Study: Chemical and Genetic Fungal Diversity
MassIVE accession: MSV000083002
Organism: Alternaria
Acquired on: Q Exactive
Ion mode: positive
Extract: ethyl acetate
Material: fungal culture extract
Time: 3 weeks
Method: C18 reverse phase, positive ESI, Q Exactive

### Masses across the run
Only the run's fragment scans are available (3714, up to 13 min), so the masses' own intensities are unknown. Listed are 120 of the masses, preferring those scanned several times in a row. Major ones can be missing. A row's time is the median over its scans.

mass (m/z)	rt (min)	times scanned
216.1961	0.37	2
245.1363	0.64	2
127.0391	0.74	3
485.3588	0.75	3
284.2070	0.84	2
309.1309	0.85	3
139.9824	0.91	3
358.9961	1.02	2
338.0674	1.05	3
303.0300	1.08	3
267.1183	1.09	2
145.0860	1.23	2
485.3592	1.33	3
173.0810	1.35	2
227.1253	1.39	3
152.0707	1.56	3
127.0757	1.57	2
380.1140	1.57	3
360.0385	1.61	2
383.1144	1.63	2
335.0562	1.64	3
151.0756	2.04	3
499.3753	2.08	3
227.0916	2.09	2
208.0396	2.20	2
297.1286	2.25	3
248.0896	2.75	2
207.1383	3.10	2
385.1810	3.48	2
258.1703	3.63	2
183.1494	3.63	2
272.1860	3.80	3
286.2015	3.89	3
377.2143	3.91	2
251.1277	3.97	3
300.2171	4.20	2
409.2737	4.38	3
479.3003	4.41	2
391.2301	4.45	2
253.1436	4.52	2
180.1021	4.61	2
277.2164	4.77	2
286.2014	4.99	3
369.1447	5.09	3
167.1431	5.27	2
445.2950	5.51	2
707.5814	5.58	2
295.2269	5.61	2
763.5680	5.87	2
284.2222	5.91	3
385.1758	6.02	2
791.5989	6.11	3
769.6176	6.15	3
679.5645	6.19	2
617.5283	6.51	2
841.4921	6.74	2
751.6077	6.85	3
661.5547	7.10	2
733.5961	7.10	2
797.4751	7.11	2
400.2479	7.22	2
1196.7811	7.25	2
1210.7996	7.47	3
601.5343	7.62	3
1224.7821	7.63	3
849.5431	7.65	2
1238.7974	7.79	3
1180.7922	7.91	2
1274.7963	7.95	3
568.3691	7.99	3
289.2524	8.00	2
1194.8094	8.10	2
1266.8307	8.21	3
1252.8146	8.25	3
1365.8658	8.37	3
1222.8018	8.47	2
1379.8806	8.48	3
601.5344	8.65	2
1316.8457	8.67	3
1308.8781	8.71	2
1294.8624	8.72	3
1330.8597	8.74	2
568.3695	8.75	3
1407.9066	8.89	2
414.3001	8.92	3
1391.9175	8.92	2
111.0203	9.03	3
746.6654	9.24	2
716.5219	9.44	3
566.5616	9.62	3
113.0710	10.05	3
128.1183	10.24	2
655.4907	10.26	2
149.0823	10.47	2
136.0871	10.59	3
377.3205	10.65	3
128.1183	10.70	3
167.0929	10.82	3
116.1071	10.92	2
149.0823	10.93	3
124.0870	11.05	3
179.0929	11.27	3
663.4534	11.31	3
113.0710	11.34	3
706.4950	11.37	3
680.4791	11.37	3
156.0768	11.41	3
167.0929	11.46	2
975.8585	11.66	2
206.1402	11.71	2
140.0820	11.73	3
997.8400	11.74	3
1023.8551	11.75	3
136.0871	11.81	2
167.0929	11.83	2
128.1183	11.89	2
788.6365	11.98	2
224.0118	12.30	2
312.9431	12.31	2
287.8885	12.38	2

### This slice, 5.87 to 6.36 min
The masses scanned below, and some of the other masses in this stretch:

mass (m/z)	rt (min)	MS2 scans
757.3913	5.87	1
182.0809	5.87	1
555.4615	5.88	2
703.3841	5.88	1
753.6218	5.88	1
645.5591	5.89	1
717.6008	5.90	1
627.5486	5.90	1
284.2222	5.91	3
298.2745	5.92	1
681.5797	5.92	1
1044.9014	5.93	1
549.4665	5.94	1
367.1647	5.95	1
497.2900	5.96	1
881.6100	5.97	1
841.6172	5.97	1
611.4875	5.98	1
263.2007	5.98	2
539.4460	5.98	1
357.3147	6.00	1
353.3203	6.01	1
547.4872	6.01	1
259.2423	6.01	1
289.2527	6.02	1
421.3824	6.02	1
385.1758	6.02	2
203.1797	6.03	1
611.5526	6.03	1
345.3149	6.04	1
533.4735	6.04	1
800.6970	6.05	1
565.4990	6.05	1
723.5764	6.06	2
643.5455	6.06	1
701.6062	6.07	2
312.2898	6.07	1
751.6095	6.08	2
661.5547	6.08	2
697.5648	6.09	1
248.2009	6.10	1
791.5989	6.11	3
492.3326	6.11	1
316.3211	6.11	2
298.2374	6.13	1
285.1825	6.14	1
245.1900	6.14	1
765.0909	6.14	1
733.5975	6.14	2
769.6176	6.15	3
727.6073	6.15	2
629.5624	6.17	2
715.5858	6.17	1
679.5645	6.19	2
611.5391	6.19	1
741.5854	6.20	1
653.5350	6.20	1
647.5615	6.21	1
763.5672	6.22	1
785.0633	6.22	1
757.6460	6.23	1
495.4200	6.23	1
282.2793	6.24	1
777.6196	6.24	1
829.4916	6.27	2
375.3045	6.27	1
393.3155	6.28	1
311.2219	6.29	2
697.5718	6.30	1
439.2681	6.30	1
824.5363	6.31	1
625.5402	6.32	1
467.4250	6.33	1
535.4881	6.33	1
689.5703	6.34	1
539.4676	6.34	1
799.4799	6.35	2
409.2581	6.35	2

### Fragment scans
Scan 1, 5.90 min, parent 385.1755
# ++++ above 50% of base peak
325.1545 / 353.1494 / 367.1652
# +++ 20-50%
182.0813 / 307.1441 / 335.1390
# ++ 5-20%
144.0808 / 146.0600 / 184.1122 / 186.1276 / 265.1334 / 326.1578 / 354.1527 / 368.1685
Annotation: Likely formula C21H24N2O5 ([M+H]+, ion C21H25N2O5+).

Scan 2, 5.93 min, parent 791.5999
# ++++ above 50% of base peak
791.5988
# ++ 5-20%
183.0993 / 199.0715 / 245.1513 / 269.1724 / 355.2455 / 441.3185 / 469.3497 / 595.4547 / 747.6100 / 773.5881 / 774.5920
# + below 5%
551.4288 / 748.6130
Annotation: Best ion formula, uncertain: C45H84NaO9+.

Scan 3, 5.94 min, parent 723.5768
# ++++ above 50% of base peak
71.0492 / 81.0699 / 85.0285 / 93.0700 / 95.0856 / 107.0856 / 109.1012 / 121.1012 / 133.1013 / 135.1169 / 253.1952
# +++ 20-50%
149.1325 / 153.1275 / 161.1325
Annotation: Tentative formulas, best first: C43H79O8+ 0.85. Top candidate: [M+H]+ of C43H78O8. Low-mass fragments fit 109.1012 C8H13+, 107.0856 C8H11+, 95.0856 C7H11+, 85.0285 C4H5O2+, 81.0699 C6H9+.

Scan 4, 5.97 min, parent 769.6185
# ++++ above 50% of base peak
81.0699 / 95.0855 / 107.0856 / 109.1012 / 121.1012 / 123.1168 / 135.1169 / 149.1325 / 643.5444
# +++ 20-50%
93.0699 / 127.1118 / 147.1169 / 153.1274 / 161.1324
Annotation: Low-mass fragments fit 149.1325 C11H17+, 109.1012 C8H13+, 107.0856 C8H11+, 95.0855 C7H11+, 81.0699 C6H9+.

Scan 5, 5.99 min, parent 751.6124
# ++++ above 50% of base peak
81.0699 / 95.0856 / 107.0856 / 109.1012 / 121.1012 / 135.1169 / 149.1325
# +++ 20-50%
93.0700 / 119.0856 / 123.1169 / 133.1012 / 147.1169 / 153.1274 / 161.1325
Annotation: Low-mass fragments fit 149.1325 C11H17+, 109.1012 C8H13+, 107.0856 C8H11+, 95.0856 C7H11+, 81.0699 C6H9+.

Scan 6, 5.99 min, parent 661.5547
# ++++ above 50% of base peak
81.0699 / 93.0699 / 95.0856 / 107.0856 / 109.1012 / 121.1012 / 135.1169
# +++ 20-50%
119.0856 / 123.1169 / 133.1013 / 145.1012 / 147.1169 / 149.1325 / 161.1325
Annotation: Best ion formula, uncertain: C45H73O3+. This ion alone may not settle the call.

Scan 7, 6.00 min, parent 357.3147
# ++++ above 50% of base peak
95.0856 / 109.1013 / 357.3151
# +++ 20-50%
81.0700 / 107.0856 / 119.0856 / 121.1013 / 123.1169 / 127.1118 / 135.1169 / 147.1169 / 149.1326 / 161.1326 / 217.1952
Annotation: Level 3: related to the [M+H-H2O]+ ion of 24(S)-hydroxycholesterol, CC(C)C(O)CCC(C)C1CCC2C3CC=C4CC(O)CCC4(C)C3CCC12C, with -C2H4 (-28.0313 Da). Ion formula C25H41O+.

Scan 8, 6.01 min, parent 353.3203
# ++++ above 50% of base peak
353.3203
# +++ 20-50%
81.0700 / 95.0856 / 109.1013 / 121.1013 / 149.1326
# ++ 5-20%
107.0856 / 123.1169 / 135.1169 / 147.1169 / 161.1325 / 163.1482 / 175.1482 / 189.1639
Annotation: Best ion formula, uncertain: C26H41+.

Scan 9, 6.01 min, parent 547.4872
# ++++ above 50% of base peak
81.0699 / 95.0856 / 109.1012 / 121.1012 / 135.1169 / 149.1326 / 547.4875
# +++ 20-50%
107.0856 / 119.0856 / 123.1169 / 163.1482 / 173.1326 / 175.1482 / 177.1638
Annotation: Tentative formulas, best first: C39H63O+ 0.87; C31H67N2O3S+ 0.10. Low-mass fragments fit 173.1326 C13H17+, 149.1326 C11H17+, 109.1012 C8H13+, 95.0856 C7H11+, 81.0699 C6H9+.

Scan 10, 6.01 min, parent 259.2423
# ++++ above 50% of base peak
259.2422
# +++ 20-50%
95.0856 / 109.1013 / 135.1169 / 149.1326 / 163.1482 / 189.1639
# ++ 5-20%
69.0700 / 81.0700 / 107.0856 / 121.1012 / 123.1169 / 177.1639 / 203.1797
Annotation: The ion is C19H31+.

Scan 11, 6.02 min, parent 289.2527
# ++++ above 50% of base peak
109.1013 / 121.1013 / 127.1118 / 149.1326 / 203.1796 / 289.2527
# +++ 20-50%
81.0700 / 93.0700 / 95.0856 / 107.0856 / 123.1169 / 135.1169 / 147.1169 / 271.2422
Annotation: Assigned ions: 203.1796 C15H23+, 149.1326 C11H17+, 109.1013 C8H13+. The ion is C20H33O+.

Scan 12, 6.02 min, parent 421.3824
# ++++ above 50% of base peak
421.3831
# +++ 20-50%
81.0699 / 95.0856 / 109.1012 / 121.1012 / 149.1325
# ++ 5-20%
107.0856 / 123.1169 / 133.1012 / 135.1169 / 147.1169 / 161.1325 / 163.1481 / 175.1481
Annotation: The ion is C31H49+.

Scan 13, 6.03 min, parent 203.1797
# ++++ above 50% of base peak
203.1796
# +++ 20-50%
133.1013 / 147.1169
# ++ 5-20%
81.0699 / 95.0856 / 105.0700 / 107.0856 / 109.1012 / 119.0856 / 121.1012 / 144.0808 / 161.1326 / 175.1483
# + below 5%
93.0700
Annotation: The ion is C15H23+.

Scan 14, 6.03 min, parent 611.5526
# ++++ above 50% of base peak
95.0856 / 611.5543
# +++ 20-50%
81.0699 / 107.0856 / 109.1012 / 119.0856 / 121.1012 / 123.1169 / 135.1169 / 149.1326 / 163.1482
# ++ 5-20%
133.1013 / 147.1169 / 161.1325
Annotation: Tentative formulas, best first: C40H71N2O2+ 0.28; C38H76O3P+ 0.09. Low-mass fragments fit 149.1326 C11H17+, 109.1012 C8H13+, 107.0856 C8H11+, 95.0856 C7H11+, 81.0699 C6H9+.

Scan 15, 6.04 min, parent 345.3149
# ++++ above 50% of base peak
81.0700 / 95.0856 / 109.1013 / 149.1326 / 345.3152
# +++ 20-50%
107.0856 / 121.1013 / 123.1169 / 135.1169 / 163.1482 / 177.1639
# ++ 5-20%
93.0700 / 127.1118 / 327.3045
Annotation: Peaks explained: 109.1013 C8H13+, 95.0856 C7H11+. The ion is C24H41O+.

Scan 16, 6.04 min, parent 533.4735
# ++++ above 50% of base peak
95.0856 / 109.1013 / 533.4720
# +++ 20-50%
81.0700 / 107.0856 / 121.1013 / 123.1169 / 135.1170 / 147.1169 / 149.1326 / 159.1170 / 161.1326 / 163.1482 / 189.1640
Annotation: Tentative formulas, best first: C38H61O+ 0.75. Low-mass fragments fit 149.1326 C11H17+, 109.1013 C8H13+, 107.0856 C8H11+, 95.0856 C7H11+, 81.0700 C6H9+.

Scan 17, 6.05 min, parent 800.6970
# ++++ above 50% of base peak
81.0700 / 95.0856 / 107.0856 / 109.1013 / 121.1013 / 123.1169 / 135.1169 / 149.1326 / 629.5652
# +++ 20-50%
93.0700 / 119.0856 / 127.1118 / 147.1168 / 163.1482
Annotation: Low-mass fragments fit 149.1326 C11H17+, 109.1013 C8H13+, 107.0856 C8H11+, 95.0856 C7H11+, 81.0700 C6H9+.

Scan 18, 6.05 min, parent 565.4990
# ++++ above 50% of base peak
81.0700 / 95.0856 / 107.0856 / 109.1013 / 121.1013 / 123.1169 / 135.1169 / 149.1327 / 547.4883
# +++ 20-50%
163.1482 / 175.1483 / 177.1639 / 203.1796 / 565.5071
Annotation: Formula only (level 4): ion C39H65O2+; adduct uncertain.

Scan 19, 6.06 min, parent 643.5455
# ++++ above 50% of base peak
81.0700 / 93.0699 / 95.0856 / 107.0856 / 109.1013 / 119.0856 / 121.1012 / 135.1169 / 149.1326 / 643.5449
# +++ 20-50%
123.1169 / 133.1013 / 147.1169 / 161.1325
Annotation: The ion is best explained as C45H71O2+.

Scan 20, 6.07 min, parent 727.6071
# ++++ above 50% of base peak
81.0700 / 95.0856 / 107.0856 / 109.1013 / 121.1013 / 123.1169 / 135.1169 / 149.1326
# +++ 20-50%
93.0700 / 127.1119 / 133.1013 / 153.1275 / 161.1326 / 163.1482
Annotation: Tentative formulas, best first: C43H83O8+ 0.59. Top candidate: [M+H]+ of C43H82O8. Low-mass fragments fit 149.1326 C11H17+, 109.1013 C8H13+, 107.0856 C8H11+, 95.0856 C7H11+, 81.0700 C6H9+.

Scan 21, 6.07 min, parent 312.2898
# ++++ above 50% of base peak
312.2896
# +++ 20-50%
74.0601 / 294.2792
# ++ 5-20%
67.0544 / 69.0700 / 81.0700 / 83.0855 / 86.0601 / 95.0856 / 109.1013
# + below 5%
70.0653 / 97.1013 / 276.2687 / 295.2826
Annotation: Fragments: 294.2792 C19H36NO+, 95.0856 C7H11+, 74.0601 C3H8NO+, 67.0544 C5H7+. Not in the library, but it fragments like SPB 17:1;O2 offset by +26.0157 = +C2H2. That gives C19H37NO2 ([M+H]+). The link is tentative.

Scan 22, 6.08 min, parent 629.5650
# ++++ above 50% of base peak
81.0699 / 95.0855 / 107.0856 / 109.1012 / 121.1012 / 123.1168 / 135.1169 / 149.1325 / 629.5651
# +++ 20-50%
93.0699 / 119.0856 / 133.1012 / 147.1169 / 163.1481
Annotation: Tentative formulas, best first: C45H73O+ 0.84. Top candidate: [M+H]+ of C45H72O. Low-mass fragments fit 149.1325 C11H17+, 109.1012 C8H13+, 107.0856 C8H11+, 95.0855 C7H11+, 81.0699 C6H9+.

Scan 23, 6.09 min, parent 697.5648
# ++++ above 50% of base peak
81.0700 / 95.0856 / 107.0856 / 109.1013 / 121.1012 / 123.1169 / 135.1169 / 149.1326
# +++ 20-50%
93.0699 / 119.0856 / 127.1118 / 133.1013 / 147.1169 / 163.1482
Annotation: Tentative formulas, best first: C40H78N2O5P+ 0.22. Low-mass fragments fit 149.1326 C11H17+, 109.1013 C8H13+, 107.0856 C8H11+, 95.0856 C7H11+, 81.0700 C6H9+.

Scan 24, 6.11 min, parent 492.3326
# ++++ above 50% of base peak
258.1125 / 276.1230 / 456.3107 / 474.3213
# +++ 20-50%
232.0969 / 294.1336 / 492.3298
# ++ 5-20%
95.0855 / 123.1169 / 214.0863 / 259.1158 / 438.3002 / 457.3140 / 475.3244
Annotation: [M+H]+ of C28H45NO6; best candidate, uncertain: Mortieridinone, CCC(C)CC(C)C=C(C)C1OC(c2c(O)c(C3(O)CCC(O)CC3O)cn(C)c2=O)CCC1C.
Ranked candidates for C28H45NO6 [M+H]+: Mortieridinone, CCC(C)CC(C)C=C(C)C1OC(c2c(O)c(C3(O)CCC(O)CC3O)cn(C)c2=O)CCC1C (0.69) | other (0.31)

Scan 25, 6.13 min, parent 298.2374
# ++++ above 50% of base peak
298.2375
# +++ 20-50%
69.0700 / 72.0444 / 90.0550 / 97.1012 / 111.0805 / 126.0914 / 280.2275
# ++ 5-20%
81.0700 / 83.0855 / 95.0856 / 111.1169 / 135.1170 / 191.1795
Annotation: Peaks explained: 97.1012 C7H13+, 90.0550 C3H8NO2+, 69.0700 C5H9+. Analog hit: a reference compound | CCCCCCCCCCCCCC(=O)NCCC(=O)O | [M+H]+ | delta -2.0157 | -H2. Ion C17H32NO3+, neutral C17H31NO3. The formula is firmer than the structure.

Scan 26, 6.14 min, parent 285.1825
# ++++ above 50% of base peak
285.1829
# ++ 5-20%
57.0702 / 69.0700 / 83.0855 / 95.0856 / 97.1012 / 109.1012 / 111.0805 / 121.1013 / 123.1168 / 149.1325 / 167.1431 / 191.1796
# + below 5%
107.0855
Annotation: Likely formula C17H26O2 ([M+Na]+, ion C17H26NaO2+). This ion alone may not settle the call.

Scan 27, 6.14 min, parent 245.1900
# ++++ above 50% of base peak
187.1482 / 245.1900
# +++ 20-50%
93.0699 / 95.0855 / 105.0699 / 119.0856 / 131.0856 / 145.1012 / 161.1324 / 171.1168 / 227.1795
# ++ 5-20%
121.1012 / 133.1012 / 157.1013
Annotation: The ion is C17H25O+.

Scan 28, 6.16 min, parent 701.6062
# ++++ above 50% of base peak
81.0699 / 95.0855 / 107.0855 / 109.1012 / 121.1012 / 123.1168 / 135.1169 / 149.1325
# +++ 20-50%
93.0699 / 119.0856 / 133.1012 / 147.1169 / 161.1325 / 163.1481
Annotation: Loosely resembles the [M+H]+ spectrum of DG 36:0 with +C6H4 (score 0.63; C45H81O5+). Tentative formulas, best first: C45H81O5+ 0.45. Low-mass fragments fit 149.1325 C11H17+, 109.1012 C8H13+, 107.0855 C8H11+, 95.0855 C7H11+, 81.0699 C6H9+.

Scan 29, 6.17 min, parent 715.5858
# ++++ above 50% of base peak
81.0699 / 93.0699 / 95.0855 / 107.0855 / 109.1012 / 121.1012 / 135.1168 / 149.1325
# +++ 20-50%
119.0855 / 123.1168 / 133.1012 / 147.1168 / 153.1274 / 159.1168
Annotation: Best ion formula, uncertain: C40H79N2O8+. This ion alone may not settle the call.

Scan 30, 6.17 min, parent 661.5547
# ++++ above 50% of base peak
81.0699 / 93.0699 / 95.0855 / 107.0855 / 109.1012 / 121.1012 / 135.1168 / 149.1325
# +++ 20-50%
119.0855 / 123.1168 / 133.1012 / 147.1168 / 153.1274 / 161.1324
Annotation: Best ion formula, uncertain: C45H73O3+. This ion alone may not settle the call.

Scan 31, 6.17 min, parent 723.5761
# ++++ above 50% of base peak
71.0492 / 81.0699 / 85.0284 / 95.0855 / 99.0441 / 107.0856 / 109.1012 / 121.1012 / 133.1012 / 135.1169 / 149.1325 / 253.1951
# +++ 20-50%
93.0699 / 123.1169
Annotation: Low-mass fragments fit 109.1012 C8H13+, 99.0441 C5H7O2+, 95.0855 C7H11+, 85.0284 C4H5O2+, 81.0699 C6H9+.

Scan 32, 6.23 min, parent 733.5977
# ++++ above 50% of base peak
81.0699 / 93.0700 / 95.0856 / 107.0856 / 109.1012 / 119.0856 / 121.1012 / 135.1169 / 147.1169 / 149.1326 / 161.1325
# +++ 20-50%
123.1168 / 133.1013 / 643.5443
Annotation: Tentative formulas, best first: C45H81O7+ 0.85. Top candidate: [M+H]+ of C45H80O7. Low-mass fragments fit 149.1326 C11H17+, 109.1012 C8H13+, 107.0856 C8H11+, 95.0856 C7H11+, 81.0699 C6H9+.

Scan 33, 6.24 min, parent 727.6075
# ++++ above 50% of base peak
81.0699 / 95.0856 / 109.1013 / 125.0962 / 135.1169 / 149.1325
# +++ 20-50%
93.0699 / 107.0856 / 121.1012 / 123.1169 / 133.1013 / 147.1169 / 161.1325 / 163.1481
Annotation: Tentative formulas, best first: C43H83O8+ 0.81. Top candidate: [M+H]+ of C43H82O8. Low-mass fragments fit 149.1325 C11H17+, 125.0962 C8H13O+, 109.1013 C8H13+, 95.0856 C7H11+, 81.0699 C6H9+.

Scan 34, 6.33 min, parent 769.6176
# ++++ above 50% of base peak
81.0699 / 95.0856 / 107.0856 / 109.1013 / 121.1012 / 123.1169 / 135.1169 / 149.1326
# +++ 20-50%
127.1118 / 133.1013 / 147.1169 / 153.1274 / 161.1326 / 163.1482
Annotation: Low-mass fragments fit 149.1326 C11H17+, 109.1013 C8H13+, 107.0856 C8H11+, 95.0856 C7H11+, 81.0699 C6H9+.

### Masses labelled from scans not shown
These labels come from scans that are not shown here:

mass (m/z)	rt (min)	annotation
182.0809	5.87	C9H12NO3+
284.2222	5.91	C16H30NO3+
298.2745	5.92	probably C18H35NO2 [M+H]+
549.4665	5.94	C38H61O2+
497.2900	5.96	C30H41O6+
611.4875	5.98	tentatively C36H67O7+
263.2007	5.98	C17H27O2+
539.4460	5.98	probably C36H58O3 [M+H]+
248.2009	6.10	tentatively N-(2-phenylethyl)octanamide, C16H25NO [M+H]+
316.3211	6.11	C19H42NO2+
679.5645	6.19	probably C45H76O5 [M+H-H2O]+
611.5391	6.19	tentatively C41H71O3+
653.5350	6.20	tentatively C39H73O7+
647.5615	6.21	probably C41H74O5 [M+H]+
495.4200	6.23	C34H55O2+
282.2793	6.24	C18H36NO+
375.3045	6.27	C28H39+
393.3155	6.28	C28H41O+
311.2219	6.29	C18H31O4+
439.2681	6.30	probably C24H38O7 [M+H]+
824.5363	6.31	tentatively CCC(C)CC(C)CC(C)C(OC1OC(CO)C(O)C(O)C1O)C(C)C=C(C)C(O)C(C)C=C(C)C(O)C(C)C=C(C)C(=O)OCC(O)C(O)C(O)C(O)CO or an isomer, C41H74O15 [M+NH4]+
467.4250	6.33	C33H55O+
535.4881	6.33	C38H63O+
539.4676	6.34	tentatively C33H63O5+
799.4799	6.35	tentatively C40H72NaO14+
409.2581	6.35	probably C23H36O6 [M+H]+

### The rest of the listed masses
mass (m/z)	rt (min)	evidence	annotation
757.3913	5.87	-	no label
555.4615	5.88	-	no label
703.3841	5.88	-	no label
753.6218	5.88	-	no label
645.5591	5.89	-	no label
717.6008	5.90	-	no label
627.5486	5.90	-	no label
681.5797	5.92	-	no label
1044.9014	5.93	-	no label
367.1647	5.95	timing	probably [M+H-H2O]+ of the molecule that gives 385.1758 (C21H24N2O5)
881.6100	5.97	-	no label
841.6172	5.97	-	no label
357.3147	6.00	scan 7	C25H41O+
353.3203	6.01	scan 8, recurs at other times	tentatively C26H41+ (perhaps background, or a peak's tail)
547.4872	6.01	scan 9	no label
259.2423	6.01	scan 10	C19H31+
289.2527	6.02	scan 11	C20H33O+
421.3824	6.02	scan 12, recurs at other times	C31H49+ (perhaps background, or a peak's tail)
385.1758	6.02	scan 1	probably C21H24N2O5 [M+H]+
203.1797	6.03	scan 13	C15H23+
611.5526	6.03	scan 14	no label
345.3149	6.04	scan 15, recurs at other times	C24H41O+ (perhaps background, or a peak's tail)
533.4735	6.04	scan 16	no label
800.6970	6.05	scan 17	no label
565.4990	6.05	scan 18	C39H65O2+
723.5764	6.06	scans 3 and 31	no label
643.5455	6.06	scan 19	C45H71O2+
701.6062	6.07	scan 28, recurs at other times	no label (perhaps background, or a peak's tail)
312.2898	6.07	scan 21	probably C19H37NO2 [M+H]+
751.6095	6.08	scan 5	no label
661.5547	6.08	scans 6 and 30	tentatively C45H73O3+
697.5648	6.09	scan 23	no label
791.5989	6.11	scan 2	tentatively C45H84NaO9+
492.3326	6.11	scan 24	tentatively Mortieridinone, C28H45NO6 [M+H]+
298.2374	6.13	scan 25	probably C17H31NO3 [M+H]+
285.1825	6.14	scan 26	probably C17H26O2 [M+Na]+
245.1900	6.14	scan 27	C17H25O+
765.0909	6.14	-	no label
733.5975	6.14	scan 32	no label
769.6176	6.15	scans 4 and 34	no label
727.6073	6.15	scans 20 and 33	no label
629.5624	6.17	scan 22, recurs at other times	no label (perhaps background, or a peak's tail)
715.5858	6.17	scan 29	tentatively C40H79N2O8+
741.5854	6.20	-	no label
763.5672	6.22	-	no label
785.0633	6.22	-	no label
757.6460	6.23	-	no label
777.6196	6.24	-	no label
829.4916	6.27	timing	probably [M+Na]+ of the molecule that gives 824.5363 (C41H74O15)
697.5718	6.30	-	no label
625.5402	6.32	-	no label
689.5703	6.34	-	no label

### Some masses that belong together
- At 6.02 min, 2 masses probably come from one molecule, C21H24N2O5: 385.1758 [M+H]+ and 367.1647 [M+H-H2O]+.
- At 6.31 min, 2 masses probably come from one molecule, tentatively CCC(C)CC(C)CC(C)C(OC1OC(CO)C(O)C(O)C1O)C(C)C=C(C)C(O)C(C)C=C(C)C(O)C(C)C=C(C)C(=O)OCC(O)C(O)C(O)C(O)CO or an isomer (C41H74O15): 824.5363 [M+NH4]+ and 829.4916 [M+Na]+.